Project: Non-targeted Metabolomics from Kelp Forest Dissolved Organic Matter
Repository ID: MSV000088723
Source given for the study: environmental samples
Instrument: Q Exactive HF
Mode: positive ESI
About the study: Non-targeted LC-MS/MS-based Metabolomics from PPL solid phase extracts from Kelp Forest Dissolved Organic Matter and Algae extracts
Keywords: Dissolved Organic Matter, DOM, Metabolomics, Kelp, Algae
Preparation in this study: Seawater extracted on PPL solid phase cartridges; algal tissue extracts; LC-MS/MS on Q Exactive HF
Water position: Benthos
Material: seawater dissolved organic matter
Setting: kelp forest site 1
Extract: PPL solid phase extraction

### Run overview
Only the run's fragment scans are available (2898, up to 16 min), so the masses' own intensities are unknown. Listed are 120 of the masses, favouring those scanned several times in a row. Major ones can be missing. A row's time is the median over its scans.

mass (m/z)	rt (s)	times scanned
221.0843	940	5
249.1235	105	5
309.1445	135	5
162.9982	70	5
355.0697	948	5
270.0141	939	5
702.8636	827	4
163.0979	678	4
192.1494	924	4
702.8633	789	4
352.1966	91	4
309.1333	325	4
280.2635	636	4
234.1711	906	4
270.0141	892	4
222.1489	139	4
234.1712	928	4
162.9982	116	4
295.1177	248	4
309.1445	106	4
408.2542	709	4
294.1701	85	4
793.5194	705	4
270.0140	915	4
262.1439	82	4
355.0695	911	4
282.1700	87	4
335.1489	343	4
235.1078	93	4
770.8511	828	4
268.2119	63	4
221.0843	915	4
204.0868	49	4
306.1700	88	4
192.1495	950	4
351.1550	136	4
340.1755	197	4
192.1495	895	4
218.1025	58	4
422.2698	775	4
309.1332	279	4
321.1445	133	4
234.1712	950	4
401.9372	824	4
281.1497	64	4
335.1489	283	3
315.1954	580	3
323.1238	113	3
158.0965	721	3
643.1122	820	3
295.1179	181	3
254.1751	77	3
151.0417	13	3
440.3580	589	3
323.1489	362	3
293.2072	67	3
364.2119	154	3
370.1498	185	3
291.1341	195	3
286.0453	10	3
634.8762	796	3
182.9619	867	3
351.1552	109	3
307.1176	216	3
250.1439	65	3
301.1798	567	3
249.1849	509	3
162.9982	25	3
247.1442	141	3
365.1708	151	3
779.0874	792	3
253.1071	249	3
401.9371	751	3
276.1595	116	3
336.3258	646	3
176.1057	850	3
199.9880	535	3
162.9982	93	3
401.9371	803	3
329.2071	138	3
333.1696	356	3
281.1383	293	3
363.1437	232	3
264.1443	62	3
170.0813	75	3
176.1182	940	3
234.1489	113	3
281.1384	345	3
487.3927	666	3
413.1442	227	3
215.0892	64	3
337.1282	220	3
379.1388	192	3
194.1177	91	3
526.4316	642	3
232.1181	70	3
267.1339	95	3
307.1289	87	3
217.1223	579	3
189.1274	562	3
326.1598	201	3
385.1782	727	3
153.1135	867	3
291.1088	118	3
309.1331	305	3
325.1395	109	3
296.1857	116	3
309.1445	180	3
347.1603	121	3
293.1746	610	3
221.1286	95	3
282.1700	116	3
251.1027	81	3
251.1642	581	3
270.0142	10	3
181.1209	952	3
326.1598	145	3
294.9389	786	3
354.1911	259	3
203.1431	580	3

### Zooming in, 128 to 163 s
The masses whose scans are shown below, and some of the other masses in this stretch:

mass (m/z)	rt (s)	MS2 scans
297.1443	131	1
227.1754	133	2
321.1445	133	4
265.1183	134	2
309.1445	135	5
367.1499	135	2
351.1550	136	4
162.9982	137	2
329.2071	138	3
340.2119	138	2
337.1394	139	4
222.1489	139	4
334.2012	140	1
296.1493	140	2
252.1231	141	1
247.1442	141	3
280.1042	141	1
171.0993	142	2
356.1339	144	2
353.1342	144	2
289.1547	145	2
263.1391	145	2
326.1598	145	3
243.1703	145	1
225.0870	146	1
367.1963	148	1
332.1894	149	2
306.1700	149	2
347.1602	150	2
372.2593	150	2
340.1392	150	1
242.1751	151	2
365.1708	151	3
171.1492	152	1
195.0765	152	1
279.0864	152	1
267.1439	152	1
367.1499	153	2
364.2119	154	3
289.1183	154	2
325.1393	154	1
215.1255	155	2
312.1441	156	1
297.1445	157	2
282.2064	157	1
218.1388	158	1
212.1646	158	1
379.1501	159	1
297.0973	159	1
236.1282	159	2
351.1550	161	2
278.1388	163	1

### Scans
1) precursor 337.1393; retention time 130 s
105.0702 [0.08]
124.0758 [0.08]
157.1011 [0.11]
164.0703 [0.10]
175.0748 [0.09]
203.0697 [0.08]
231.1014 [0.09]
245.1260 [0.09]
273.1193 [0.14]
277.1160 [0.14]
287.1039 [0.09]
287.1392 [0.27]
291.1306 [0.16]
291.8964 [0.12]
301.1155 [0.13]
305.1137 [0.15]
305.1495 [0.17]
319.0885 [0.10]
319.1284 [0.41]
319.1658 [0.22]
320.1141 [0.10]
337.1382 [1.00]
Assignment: Best ion formula, uncertain: C16H21N2O6+.

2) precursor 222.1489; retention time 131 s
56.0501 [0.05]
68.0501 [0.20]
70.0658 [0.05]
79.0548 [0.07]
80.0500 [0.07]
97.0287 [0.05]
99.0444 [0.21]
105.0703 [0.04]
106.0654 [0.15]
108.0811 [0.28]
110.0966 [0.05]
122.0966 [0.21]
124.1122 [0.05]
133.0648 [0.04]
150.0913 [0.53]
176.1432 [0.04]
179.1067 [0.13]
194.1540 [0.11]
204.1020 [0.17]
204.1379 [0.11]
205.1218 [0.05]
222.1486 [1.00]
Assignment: Composition C13H20NO2+; not identified further.
Peaks: m/z 222.1486 precursor | m/z 204.1379 C13H18NO+ (H2O lost) | m/z 194.1540 C12H20NO+ (CO lost) | m/z 179.1067 C11H15O2+ (C2H5N lost) | m/z 176.1432 C12H18N+ (CH2O2 lost) | m/z 150.0913 C9H12NO+ (C4H8O lost) | m/z 133.0648 C9H9O+ (C4H11NO lost) | m/z 124.1122 C8H14N+ (C5H6O2 lost) | m/z 122.0966 C8H12N+ | m/z 110.0966 C7H12N+ | m/z 108.0811 C7H10N+ | m/z 106.0654 C7H8N+ | m/z 105.0703 C8H9+ | m/z 99.0444 C5H7O2+ | m/z 97.0287 C5H5O2+ | m/z 80.0500 C5H6N+ | m/z 79.0548 C6H7+ | m/z 70.0658 C4H8N+ | m/z 68.0501 C4H6N+ | m/z 56.0501 C3H6N+

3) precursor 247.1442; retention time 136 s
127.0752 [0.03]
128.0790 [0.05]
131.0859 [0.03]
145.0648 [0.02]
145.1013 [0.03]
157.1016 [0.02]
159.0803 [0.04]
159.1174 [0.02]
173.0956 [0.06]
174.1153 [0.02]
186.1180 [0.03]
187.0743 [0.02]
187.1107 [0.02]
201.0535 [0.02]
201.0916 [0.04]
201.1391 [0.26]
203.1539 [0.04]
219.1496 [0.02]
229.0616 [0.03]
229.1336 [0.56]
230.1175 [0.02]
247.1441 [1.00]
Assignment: Composition C14H19N2O2+; not identified further.
Peaks: m/z 247.1441 precursor | m/z 230.1175 C14H16NO2+ (NH3 lost) | m/z 229.1336 C14H17N2O+ (H2O lost) | m/z 219.1496 C13H19N2O+ (CO lost) | m/z 203.1539 C13H19N2+ (CO2 lost) | m/z 201.1391 C13H17N2+ (CH2O2 lost) | m/z 201.0916 C13H13O2+ (CH6N2 lost) | m/z 173.0956 C12H13O+ (C2H6N2O lost) | m/z 159.1174 C12H15+ (C2H4N2O2 lost) | m/z 159.0803 C11H11O+ (C3H8N2O lost) | m/z 157.1016 C12H13+ (C2H6N2O2 lost) | m/z 145.1013 C11H13+ | m/z 131.0859 C10H11+ | m/z 127.0752 C7H11O2+

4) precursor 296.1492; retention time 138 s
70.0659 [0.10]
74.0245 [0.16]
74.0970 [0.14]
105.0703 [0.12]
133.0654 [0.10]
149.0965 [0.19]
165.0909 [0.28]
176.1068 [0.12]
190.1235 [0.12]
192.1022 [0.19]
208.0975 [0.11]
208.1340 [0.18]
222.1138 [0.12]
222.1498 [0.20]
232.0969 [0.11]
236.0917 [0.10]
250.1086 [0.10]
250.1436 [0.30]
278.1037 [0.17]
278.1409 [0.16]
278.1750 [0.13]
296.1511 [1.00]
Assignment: C15H22NO5+; most likely C15H21NO5 as [M+H]+. No structure assigned.
Peaks: m/z 296.1511 precursor | m/z 250.1436 C14H20NO3+ (CH2O2 lost) | m/z 250.1086 C13H16NO4+ (C2H6O lost) | m/z 236.0917 C12H14NO4+ (C3H8O lost) | m/z 232.0969 C13H14NO3+ | m/z 222.1498 C13H20NO2+ (C2H2O3 lost) | m/z 222.1138 C12H16NO3+ (C3H6O2 lost) | m/z 208.1340 C12H18NO2+ (C3H4O3 lost) | m/z 208.0975 C11H14NO3+ (C4H8O2 lost) | m/z 192.1022 C11H14NO2+ | m/z 190.1235 C12H16NO+ | m/z 176.1068 C11H14NO+ | m/z 165.0909 C10H13O2+ | m/z 149.0965 C10H13O+ | m/z 133.0654 C9H9O+ | m/z 105.0703 C8H9+ | m/z 74.0970 C4H12N+ | m/z 74.0245 C2H4NO2+ | m/z 70.0659 C4H8N+

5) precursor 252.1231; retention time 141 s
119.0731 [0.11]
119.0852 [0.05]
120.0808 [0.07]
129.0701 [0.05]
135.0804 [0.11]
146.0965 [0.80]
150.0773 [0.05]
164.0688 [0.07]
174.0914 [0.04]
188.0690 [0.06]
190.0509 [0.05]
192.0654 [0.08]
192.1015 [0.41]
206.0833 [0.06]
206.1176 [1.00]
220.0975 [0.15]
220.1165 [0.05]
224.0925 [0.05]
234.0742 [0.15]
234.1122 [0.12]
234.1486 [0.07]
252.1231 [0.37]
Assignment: C13H18NO4+; most likely C13H17NO4 as [M+H]+. No structure assigned.
Peaks: m/z 252.1231 precursor | m/z 234.1122 C13H16NO3+ (H2O lost) | m/z 224.0925 C11H14NO4+ (C2H4 lost) | m/z 220.0975 C12H14NO3+ (CH4O lost) | m/z 206.1176 C12H16NO2+ (CH2O2 lost) | m/z 192.1015 C11H14NO2+ (C2H4O2 lost) | m/z 192.0654 C10H10NO3+ (C3H8O lost) | m/z 190.0509 C10H8NO3+ | m/z 174.0914 C11H12NO+ (C2H6O3 lost) | m/z 150.0773 C5H12NO4+ | m/z 146.0965 C10H12N+ | m/z 135.0804 C9H11O+ | m/z 129.0701 C10H9+ | m/z 120.0808 C8H10N+ | m/z 119.0852 C9H11+ | m/z 119.0731 C8H9N+•

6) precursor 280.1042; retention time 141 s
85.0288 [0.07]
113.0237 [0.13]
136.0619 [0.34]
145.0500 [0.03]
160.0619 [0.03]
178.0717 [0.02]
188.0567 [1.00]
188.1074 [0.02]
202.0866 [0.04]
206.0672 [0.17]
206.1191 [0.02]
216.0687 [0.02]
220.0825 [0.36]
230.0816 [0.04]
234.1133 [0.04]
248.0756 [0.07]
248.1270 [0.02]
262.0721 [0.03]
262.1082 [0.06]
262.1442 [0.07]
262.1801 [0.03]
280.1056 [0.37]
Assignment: C11H14N5O4+; most likely C11H13N5O4 as [M+H]+. No structure assigned.
Peaks: m/z 280.1056 precursor | m/z 206.0672 C8H8N5O2+ (C3H6O2 lost) | m/z 188.0567 C8H6N5O+ (C3H8O3 lost) | m/z 136.0619 C5H6N5+ | m/z 113.0237 C5H5O3+ | m/z 85.0288 C4H5O2+
Ranked candidates for C11H13N5O4 [M+H]+: COC(=O)CC(Nc1ncnc2nc[nH]c12)C(=O)OC (in silico), p=0.17 | something else, p=0.83

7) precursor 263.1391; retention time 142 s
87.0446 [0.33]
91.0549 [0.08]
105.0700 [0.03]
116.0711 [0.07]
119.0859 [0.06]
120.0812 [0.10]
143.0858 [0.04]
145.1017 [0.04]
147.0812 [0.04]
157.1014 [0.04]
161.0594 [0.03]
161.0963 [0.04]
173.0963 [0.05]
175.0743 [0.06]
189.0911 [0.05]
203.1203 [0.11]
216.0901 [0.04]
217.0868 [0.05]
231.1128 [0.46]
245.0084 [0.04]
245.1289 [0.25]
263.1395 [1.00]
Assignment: Composition C14H19N2O3+; not identified further.
Peaks: m/z 263.1395 precursor | m/z 245.1289 C14H17N2O2+ (H2O lost) | m/z 231.1128 C13H15N2O2+ (CH4O lost) | m/z 217.0868 C13H13O3+ (CH6N2 lost) | m/z 189.0911 C12H13O2+ (C2H6N2O lost) | m/z 173.0963 C12H13O+ (C2H6N2O2 lost) | m/z 161.0963 C11H13O+ | m/z 161.0594 C10H9O2+ | m/z 157.1014 C12H13+ | m/z 147.0812 C10H11O+ | m/z 145.1017 C11H13+ | m/z 143.0858 C11H11+ | m/z 120.0812 C8H10N+ | m/z 119.0859 C9H11+ | m/z 116.0711 C5H10NO2+ | m/z 105.0700 C8H9+ | m/z 91.0549 C7H7+ | m/z 87.0446 C4H7O2+

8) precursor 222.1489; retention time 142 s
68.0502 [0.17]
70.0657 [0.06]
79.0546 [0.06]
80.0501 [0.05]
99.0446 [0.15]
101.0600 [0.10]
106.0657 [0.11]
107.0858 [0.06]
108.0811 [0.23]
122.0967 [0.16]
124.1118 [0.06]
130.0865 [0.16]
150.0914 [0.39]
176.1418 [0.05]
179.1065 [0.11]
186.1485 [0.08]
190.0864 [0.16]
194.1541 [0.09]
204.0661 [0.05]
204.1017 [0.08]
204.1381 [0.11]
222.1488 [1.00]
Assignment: Composition C13H20NO2+; not identified further.
Peaks: m/z 222.1488 precursor | m/z 204.1381 C13H18NO+ (H2O lost) | m/z 194.1541 C12H20NO+ (CO lost) | m/z 179.1065 C11H15O2+ (C2H5N lost) | m/z 150.0914 C9H12NO+ (C4H8O lost) | m/z 130.0865 C6H12NO2+ (C7H8 lost) | m/z 124.1118 C8H14N+ (C5H6O2 lost) | m/z 122.0967 C8H12N+ | m/z 108.0811 C7H10N+ | m/z 107.0858 C8H11+ | m/z 106.0657 C7H8N+ | m/z 101.0600 C5H9O2+ | m/z 99.0446 C5H7O2+ | m/z 80.0501 C5H6N+ | m/z 79.0546 C6H7+ | m/z 70.0657 C4H8N+ | m/z 68.0502 C4H6N+

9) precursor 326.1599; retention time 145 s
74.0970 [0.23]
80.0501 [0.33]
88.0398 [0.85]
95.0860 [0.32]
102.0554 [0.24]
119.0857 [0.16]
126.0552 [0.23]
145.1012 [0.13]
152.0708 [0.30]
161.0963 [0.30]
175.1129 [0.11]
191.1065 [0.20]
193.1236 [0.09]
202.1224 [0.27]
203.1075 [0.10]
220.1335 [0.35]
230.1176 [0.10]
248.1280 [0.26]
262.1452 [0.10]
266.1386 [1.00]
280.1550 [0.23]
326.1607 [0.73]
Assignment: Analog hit: 3-Pyrrolidineacetic acid, 2-carboxy-4-[(1Z,3E,5R)-5-carboxy-1-methyl-1,3-hexadien-1-yl]-, (2S,3S,4S)- | CC(=CC=CC(C)C(=O)O)C1CNC(C(=O)O)C1CC(=O)O | [M+H]+ | delta +14.0157 | +CH2. So [M+H]+ of C16H23NO6. Most simply one more CH2 (methylated form or homolog), position undetermined. Treat the relationship as a lead only.
Peaks: m/z 326.1607 precursor | m/z 280.1550 C15H22NO4+ (CH2O2 lost) | m/z 266.1386 C14H20NO4+ (C2H4O2 lost) | m/z 262.1452 C15H20NO3+ (CH2O2 + H2O lost) | m/z 248.1280 C14H18NO3+ (C2H6O3 lost) | m/z 230.1176 C14H16NO2+ | m/z 220.1335 C13H18NO2+ | m/z 203.1075 C13H15O2+ | m/z 202.1224 C13H16NO+ | m/z 193.1236 C12H17O2+ | m/z 191.1065 C12H15O2+ | m/z 175.1129 C12H15O+ | m/z 161.0963 C11H13O+ | m/z 152.0708 C8H10NO2+ | m/z 145.1012 C11H13+ | m/z 126.0552 C6H8NO2+ | m/z 119.0857 C9H11+ | m/z 102.0554 C4H8NO2+ | m/z 95.0860 C7H11+ | m/z 88.0398 C3H6NO2+ | m/z 80.0501 C5H6N+

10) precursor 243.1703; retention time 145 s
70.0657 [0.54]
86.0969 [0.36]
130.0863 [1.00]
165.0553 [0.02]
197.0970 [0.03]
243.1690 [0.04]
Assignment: C12H23N2O3+; most likely C12H22N2O3 as [M+H]+. No structure assigned.
Peaks: m/z 243.1690 precursor | m/z 130.0863 C6H12NO2+ | m/z 86.0969 C5H12N+ | m/z 70.0657 C4H8N+

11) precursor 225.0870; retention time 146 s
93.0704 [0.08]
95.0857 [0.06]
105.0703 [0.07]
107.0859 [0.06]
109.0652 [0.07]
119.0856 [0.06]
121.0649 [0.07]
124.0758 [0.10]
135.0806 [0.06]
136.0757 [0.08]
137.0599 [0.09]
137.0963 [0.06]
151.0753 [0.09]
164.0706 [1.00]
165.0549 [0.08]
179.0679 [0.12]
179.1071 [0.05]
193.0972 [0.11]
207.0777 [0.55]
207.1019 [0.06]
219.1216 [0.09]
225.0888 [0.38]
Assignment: C10H13N2O4+; most likely C10H12N2O4 as [M+H]+. No structure assigned.
Peaks: m/z 225.0888 precursor | m/z 207.0777 C10H11N2O3+ (H2O lost) | m/z 165.0549 C9H9O3+ (CH4N2O lost) | m/z 164.0706 C9H10NO2+ (CH3NO2 lost) | m/z 151.0753 C9H11O2+ (CH2N2O2 lost) | m/z 137.0963 C9H13O+ (CN2O3 lost) | m/z 137.0599 C8H9O2+ (C2H4N2O2 lost) | m/z 136.0757 C8H10NO+ (C2H3NO3 lost) | m/z 135.0806 C9H11O+ (CH2N2O3 lost) | m/z 124.0758 C7H10NO+ | m/z 121.0649 C8H9O+ | m/z 119.0856 C9H11+ | m/z 109.0652 C7H9O+ | m/z 107.0859 C8H11+ | m/z 105.0703 C8H9+ | m/z 95.0857 C7H11+ | m/z 93.0704 C7H9+

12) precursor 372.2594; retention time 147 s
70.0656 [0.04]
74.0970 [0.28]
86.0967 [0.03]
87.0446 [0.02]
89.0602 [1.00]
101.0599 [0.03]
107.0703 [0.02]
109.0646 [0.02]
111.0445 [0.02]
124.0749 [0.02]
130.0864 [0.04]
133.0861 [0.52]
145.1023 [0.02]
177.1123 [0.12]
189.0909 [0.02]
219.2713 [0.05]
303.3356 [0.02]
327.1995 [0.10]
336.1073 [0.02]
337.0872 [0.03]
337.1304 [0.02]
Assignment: Composition C16H38NO8+; not identified further.
Peaks: m/z 177.1123 C8H17O4+ | m/z 133.0861 C6H13O3+ | m/z 89.0602 C4H9O2+

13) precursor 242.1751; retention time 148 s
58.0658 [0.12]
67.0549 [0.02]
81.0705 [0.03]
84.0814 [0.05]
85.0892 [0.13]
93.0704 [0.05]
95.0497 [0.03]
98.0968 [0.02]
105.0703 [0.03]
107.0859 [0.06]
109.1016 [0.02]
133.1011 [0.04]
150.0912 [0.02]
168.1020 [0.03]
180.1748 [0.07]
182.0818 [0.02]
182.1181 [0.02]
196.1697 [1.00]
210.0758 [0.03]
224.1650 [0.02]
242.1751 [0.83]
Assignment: C13H24NO3+; most likely C13H23NO3 as [M+H]+. No structure assigned.
Peaks: m/z 242.1751 precursor | m/z 196.1697 C12H22NO+ (CH2O2 lost) | m/z 180.1748 C12H22N+ (CH2O3 lost) | m/z 107.0859 C8H11+ | m/z 93.0704 C7H9+ | m/z 84.0814 C5H10N+ | m/z 58.0658 C3H8N+

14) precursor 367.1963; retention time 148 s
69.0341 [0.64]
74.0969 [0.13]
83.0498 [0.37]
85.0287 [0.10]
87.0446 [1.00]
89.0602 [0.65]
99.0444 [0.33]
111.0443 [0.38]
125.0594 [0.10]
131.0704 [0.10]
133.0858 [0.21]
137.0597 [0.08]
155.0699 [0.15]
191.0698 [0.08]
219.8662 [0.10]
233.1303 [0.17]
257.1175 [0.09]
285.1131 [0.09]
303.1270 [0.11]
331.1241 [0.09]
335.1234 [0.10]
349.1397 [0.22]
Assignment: Low-mass fragments fit 133.0858 C6H13O3+, 131.0704 C6H11O3+, 111.0443 C6H7O2+, 99.0444 C5H7O2+, 89.0602 C4H9O2+, 87.0446 C4H7O2+, 85.0287 C4H5O2+, 83.0498 C5H7O+, 74.0969 C4H12N+, 69.0341 C4H5O+. Possible markers: 133.0858 (polyethylene glycol unit), 89.0602 (polyethylene glycol unit). No formula scored well. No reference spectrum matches.

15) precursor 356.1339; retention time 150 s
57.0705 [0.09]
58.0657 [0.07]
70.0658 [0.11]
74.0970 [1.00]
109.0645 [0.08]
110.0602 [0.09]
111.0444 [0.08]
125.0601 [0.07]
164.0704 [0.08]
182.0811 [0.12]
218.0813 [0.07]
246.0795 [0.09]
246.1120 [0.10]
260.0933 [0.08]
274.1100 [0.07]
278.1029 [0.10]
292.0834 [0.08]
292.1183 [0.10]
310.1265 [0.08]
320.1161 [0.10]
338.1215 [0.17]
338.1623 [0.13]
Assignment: C16H22NO8+; most likely C16H21NO8 as [M+H]+. No structure assigned.
Peaks: m/z 292.1183 C15H18NO5+ (CH2O2 + H2O lost) | m/z 278.1029 C14H16NO5+ (C2H6O3 lost) | m/z 260.0933 C14H14NO4+ | m/z 218.0813 C12H12NO3+ | m/z 182.0811 C9H12NO3+ | m/z 164.0704 C9H10NO2+ | m/z 125.0601 C7H9O2+ | m/z 111.0444 C6H7O2+ | m/z 110.0602 C6H8NO+ | m/z 109.0645 C7H9O+ | m/z 74.0970 C4H12N+ | m/z 70.0658 C4H8N+ | m/z 58.0657 C3H8N+ | m/z 57.0705 C4H9+

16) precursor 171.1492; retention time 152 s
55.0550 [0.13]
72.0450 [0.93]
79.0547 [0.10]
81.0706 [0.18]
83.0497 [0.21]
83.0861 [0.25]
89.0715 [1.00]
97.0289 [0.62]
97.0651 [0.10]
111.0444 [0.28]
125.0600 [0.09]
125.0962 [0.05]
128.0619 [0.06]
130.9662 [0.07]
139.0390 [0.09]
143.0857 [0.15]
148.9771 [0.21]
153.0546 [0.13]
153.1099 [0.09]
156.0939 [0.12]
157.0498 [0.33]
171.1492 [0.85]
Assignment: C9H19N2O+; most likely C9H18N2O as [M+H]+. No structure assigned.
Peaks: m/z 171.1492 precursor | m/z 125.0962 C8H13O+ (CH6N2 lost) | m/z 97.0651 C6H9O+ (C3H10N2 lost) | m/z 89.0715 C3H9N2O+ (C6H10 lost) | m/z 83.0861 C6H11+ (C3H8N2O lost) | m/z 83.0497 C5H7O+ (C4H12N2 lost) | m/z 81.0706 C6H9+ (C3H10N2O lost) | m/z 79.0547 C6H7+ | m/z 72.0450 C3H6NO+ (C6H13N lost) | m/z 55.0550 C4H7+

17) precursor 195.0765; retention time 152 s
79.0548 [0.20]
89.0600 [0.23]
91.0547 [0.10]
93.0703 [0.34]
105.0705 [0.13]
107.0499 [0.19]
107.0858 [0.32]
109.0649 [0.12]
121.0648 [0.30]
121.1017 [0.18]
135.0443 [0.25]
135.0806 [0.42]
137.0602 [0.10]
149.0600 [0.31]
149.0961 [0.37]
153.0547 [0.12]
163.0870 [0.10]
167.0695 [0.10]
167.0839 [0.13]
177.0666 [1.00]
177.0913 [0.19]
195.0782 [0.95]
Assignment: C9H11N2O3+; most likely C9H10N2O3 as [M+H]+. No structure assigned.
Peaks: m/z 195.0782 precursor | m/z 177.0666 C9H9N2O2+ (H2O lost) | m/z 153.0547 C8H9O3+ (CH2N2 lost) | m/z 137.0602 C8H9O2+ (CH2N2O lost) | m/z 135.0443 C8H7O2+ (CH4N2O lost) | m/z 121.0648 C8H9O+ (CH2N2O2 lost) | m/z 109.0649 C7H9O+ (C2H2N2O2 lost) | m/z 107.0858 C8H11+ (CN2O3 lost) | m/z 107.0499 C7H7O+ (C2H4N2O2 lost) | m/z 105.0705 C8H9+ (CH2N2O3 lost) | m/z 93.0703 C7H9+ | m/z 91.0547 C7H7+ | m/z 79.0548 C6H7+

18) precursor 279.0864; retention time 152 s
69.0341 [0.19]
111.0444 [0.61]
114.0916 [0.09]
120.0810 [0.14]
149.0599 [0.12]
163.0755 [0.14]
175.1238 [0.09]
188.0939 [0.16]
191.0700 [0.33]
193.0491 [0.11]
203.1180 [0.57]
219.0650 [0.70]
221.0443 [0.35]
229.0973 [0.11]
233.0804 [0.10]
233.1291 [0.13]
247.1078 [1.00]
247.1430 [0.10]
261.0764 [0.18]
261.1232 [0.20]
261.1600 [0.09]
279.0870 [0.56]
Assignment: Precursor loses H2O to 261.0764, C2H4O2 to 219.0650. Low-mass fragments fit 120.0810 C8H10N+, 114.0916 C6H12NO+, 111.0444 C6H7O2+, 69.0341 C4H5O+. No formula scored well. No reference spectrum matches.

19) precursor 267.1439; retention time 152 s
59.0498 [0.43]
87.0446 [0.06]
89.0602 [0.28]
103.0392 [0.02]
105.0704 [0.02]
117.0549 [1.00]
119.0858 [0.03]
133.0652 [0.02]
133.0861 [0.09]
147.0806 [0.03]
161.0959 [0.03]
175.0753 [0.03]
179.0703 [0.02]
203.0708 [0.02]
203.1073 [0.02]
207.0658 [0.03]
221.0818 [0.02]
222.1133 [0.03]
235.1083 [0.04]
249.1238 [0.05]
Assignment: C11H23O7+; most likely C11H22O7 as [M+H]+. No structure assigned.
Peaks: m/z 133.0861 C6H13O3+ | m/z 117.0549 C5H9O3+ | m/z 89.0602 C4H9O2+ | m/z 87.0446 C4H7O2+ | m/z 59.0498 C3H7O+

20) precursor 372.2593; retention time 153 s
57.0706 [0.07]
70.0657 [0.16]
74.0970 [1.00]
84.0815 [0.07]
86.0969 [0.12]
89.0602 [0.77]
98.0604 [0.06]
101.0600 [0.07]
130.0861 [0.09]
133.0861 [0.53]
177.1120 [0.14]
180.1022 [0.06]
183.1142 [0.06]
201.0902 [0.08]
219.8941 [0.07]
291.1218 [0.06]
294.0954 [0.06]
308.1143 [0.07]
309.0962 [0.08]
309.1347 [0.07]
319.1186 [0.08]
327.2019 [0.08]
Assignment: Best ion formula, uncertain: C16H38NO8+.
Peaks: m/z 327.2019 C14H31O8+ (C2H7N lost) | m/z 180.1022 C10H14NO2+ | m/z 177.1120 C8H17O4+ | m/z 133.0861 C6H13O3+ | m/z 101.0600 C5H9O2+ | m/z 89.0602 C4H9O2+ | m/z 57.0706 C4H9+

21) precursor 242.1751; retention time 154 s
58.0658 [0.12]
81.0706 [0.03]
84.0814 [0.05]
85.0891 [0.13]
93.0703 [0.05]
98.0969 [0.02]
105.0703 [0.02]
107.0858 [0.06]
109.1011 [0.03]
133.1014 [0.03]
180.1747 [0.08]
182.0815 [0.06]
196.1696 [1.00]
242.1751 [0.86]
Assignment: C13H24NO3+; most likely C13H23NO3 as [M+H]+. No structure assigned.
Peaks: m/z 242.1751 precursor | m/z 196.1696 C12H22NO+ (CH2O2 lost) | m/z 180.1747 C12H22N+ (CH2O3 lost) | m/z 107.0858 C8H11+ | m/z 93.0703 C7H9+ | m/z 84.0814 C5H10N+ | m/z 58.0658 C3H8N+

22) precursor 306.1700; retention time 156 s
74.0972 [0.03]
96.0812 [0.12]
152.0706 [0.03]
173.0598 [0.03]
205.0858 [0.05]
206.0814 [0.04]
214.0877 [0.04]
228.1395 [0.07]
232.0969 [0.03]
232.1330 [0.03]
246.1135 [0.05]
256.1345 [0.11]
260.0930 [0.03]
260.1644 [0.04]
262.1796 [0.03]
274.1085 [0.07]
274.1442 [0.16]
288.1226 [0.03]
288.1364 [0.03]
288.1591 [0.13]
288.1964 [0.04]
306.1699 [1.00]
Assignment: C17H24NO4+; most likely C17H23NO4 as [M+H]+. No structure assigned.
Peaks: m/z 306.1699 precursor | m/z 288.1364 C17H20O4+• | m/z 274.1442 C16H20NO3+ (CH4O lost) | m/z 260.1644 C16H22NO2+ (CH2O2 lost) | m/z 256.1345 C16H18NO2+ | m/z 246.1135 C14H16NO3+ (C3H8O lost) | m/z 232.1330 C14H18NO2+ (C3H6O2 lost) | m/z 232.0969 C13H14NO3+ (C4H10O lost) | m/z 228.1395 C15H18NO+ (C2H6O3 lost) | m/z 206.0814 C11H12NO3+ | m/z 205.0858 C12H13O3+ | m/z 173.0598 C11H9O2+ | m/z 152.0706 C8H10NO2+ | m/z 96.0812 C6H10N+ | m/z 74.0972 C4H12N+

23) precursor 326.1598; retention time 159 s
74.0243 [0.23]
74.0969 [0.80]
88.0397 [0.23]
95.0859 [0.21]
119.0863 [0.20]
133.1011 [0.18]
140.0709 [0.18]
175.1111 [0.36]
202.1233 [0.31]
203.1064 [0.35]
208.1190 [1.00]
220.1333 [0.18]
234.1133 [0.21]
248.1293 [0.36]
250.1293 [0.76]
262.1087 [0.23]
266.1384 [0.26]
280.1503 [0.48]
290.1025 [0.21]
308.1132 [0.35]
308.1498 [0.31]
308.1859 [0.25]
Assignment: C16H24NO6+; most likely C16H23NO6 as [M+H]+. No structure assigned.
Peaks: m/z 308.1498 C16H22NO5+ (H2O lost) | m/z 262.1087 C14H16NO4+ | m/z 250.1293 C10H20NO6+ (C6H4 lost) | m/z 248.1293 C14H18NO3+ (C2H6O3 lost) | m/z 234.1133 C13H16NO3+ (C3H8O3 lost) | m/z 220.1333 C13H18NO2+ | m/z 208.1190 C8H18NO5+ | m/z 203.1064 C13H15O2+ | m/z 202.1233 C13H16NO+ | m/z 140.0709 C7H10NO2+ | m/z 133.1011 C10H13+ | m/z 119.0863 C9H11+ | m/z 95.0859 C7H11+ | m/z 88.0397 C3H6NO2+ | m/z 74.0969 C4H12N+ | m/z 74.0243 C2H4NO2+

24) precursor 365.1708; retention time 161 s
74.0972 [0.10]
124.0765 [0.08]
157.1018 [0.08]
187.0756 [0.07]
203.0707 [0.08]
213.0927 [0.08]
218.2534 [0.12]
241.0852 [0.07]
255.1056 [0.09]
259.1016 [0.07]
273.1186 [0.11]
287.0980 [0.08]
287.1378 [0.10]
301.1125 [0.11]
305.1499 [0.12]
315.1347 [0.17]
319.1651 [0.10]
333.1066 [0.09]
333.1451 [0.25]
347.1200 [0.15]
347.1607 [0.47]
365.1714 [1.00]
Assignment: C18H25N2O6+; most likely C18H24N2O6 as [M+H]+. No structure assigned.
Peaks: m/z 365.1714 precursor | m/z 347.1607 C18H23N2O5+ (H2O lost) | m/z 333.1451 C17H21N2O5+ (CH4O lost) | m/z 319.1651 C17H23N2O4+ (CH2O2 lost) | m/z 315.1347 C17H19N2O4+ | m/z 305.1499 C16H21N2O4+ (C2H4O2 lost) | m/z 287.1378 C13H21NO6+• | m/z 203.0707 C12H11O3+ | m/z 187.0756 C12H11O2+ | m/z 157.1018 C12H13+ | m/z 124.0765 C7H10NO+ | m/z 74.0972 C4H12N+

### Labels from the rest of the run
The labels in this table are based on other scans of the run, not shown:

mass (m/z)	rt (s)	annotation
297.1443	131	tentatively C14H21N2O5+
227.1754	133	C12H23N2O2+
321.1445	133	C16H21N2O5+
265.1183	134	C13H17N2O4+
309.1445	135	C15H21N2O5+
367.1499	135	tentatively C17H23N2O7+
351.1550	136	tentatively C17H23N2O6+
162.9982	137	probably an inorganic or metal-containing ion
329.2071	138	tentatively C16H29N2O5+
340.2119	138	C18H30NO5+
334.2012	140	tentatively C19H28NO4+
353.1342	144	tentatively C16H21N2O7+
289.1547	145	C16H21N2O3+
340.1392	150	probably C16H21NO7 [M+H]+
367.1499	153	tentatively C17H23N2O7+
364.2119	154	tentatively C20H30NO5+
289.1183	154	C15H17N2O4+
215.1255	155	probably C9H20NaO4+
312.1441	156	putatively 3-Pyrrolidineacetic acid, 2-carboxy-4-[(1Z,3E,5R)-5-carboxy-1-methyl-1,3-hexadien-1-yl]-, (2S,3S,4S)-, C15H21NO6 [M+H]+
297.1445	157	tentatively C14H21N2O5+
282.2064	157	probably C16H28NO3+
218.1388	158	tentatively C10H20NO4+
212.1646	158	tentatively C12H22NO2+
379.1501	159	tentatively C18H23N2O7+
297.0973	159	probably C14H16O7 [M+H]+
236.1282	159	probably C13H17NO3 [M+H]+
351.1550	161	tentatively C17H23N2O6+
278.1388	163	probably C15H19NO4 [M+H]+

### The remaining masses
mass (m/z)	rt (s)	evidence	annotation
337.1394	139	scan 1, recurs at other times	tentatively C16H21N2O6+ (perhaps background, or a peak's tail)
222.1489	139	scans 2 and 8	C13H20NO2+
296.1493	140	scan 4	probably C15H21NO5 [M+H]+
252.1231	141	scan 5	probably C13H17NO4 [M+H]+
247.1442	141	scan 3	C14H19N2O2+
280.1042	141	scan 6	probably C11H13N5O4 [M+H]+
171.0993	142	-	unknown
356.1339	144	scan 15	probably C16H21NO8 [M+H]+
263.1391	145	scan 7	C14H19N2O3+
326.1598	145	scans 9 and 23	probably C16H23NO6 [M+H]+
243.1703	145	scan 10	probably C12H22N2O3 [M+H]+
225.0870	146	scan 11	probably C10H12N2O4 [M+H]+
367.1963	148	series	likely a PEG-type polymer or detergent, one of a series with steps of C2H4O
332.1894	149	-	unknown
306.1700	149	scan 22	probably C17H23NO4 [M+H]+
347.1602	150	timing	probably [M+H-H2O]+ of the molecule that gives 365.1708 (C18H24N2O6)
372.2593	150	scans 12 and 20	C16H38NO8+, in a PEG-type series, so probably a contaminant
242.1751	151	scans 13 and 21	probably C13H23NO3 [M+H]+
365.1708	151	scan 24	probably C18H24N2O6 [M+H]+
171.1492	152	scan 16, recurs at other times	probably C9H18N2O [M+H]+ (perhaps background, or a peak's tail)
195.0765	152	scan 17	probably C9H10N2O3 [M+H]+
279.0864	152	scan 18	unknown
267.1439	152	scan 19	probably C11H22O7 [M+H]+
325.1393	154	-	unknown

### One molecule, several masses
- At 151 s, 2 masses probably come from one molecule, C18H24N2O6: 365.1708 [M+H]+ and 347.1602 [M+H-H2O]+.